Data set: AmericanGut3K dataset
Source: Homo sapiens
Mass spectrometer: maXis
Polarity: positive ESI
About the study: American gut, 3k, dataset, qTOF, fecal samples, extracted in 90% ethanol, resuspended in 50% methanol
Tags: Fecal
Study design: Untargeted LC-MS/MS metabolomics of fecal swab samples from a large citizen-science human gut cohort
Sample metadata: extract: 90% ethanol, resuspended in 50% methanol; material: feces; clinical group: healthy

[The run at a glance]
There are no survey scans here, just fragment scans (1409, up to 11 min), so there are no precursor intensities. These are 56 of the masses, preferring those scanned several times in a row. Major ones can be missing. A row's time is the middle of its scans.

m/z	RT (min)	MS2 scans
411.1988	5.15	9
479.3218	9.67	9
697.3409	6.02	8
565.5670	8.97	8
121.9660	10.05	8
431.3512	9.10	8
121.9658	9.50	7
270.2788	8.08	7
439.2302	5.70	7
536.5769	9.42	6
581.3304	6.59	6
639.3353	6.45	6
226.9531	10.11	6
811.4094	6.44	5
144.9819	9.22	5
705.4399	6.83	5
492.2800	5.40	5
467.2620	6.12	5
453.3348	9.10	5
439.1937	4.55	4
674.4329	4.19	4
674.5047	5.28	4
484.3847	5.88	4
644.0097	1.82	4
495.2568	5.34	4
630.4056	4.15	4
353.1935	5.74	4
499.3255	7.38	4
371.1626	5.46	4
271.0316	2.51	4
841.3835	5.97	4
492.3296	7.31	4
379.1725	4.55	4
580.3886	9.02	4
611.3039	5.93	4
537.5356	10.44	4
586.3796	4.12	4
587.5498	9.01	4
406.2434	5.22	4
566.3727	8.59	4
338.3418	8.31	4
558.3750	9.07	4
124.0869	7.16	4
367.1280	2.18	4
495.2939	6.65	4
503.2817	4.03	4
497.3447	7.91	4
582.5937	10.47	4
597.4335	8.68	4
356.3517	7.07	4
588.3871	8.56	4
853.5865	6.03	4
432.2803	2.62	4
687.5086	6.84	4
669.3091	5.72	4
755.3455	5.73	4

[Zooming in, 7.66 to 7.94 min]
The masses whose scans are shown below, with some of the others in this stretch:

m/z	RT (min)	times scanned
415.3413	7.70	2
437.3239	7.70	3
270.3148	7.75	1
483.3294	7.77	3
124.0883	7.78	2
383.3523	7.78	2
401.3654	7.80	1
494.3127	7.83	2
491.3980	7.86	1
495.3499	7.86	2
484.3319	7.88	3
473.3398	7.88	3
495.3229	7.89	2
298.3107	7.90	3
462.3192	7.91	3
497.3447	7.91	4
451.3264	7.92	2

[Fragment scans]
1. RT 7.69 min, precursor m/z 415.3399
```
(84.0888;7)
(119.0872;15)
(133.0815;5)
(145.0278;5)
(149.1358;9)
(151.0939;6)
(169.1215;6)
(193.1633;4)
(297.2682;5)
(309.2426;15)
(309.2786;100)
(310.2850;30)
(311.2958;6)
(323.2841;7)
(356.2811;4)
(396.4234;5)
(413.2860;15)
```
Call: Tentatively 2-[2-(2-hydroxyethoxy)ethoxy]ethyl (Z)-octadec-9-enoate, CCCCCCCCC=CCCCCCCCC(=O)OCCOCCOCCO or a related isomer (C24H46O5, [M+H]+). A better scan would help confirm this.
Assigned peaks: 169.1215 C10H17O2+; 309.2786 C20H37O2+; 311.2958 C20H39O2+

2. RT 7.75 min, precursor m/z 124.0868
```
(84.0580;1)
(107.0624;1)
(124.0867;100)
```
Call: The ion is C6H10N3+. A better scan would help confirm this.

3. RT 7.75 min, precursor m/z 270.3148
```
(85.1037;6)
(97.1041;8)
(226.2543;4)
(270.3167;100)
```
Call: Best ion formula, uncertain: C18H40N+. A better scan would help confirm this.

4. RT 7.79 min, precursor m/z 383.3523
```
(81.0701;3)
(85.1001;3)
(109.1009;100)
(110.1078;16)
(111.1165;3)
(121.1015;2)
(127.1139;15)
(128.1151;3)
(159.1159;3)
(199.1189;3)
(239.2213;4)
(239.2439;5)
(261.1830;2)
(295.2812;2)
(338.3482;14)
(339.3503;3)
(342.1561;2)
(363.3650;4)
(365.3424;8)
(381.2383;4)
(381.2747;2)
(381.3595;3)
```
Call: Likely formula C24H46O3 ([M+H]+, ion C24H47O3+).
Assigned peaks: 109.1009 C8H13+; 365.3424 C24H45O2+

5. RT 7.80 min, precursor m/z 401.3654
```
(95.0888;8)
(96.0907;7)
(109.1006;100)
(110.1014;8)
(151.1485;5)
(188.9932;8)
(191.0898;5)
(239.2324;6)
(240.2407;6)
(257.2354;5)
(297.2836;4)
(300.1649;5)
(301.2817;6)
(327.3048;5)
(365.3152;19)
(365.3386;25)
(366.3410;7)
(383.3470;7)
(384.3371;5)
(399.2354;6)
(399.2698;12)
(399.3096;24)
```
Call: By mass alone: 151.1485 C11H19+, 109.1006 C8H13+. Candidate ion formulas, none certain: C25H45N4+ 0.09.

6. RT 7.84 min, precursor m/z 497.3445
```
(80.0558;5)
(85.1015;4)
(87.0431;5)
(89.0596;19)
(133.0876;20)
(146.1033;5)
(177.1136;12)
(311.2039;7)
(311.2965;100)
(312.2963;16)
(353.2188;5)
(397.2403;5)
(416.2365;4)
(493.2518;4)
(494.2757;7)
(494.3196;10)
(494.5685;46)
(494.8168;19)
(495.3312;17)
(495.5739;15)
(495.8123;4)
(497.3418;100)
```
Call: By mass alone: 89.0596 C4H9O2+, 87.0431 C4H7O2+.

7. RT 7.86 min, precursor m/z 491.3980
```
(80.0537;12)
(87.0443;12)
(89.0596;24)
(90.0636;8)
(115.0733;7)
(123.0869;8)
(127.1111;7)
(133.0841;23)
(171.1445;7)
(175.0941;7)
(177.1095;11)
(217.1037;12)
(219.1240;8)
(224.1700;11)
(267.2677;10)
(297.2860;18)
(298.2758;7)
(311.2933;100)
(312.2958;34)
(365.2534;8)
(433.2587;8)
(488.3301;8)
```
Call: By mass alone: 89.0596 C4H9O2+, 87.0443 C4H7O2+.

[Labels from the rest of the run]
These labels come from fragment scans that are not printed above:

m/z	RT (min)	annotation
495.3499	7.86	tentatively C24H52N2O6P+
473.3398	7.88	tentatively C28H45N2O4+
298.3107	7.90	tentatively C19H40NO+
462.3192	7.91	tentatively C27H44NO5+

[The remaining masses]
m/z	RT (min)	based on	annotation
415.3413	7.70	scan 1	tentatively 2-[2-(2-hydroxyethoxy)ethoxy]ethyl (Z)-octadec-9-enoate or an isomer, C24H46O5 [M+H]+, usually a lab contaminant
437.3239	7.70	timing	probably [M+Na]+ of the molecule that gives 415.3413 (C24H46O5), usually a lab contaminant
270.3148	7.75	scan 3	tentatively C18H40N+
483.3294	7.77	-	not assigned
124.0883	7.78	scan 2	probably C6H10N3+
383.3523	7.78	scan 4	probably C24H46O3 [M+H]+
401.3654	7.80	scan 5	not assigned
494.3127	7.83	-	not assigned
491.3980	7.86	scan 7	not assigned
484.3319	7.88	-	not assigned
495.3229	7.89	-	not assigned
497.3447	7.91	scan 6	not assigned
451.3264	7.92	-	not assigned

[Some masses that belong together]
- At 7.70 min, 2 masses probably come from one molecule, tentatively 2-[2-(2-hydroxyethoxy)ethoxy]ethyl (Z)-octadec-9-enoate or an isomer (C24H46O5), usually a lab contaminant: 415.3413 [M+H]+ and 437.3239 [M+Na]+.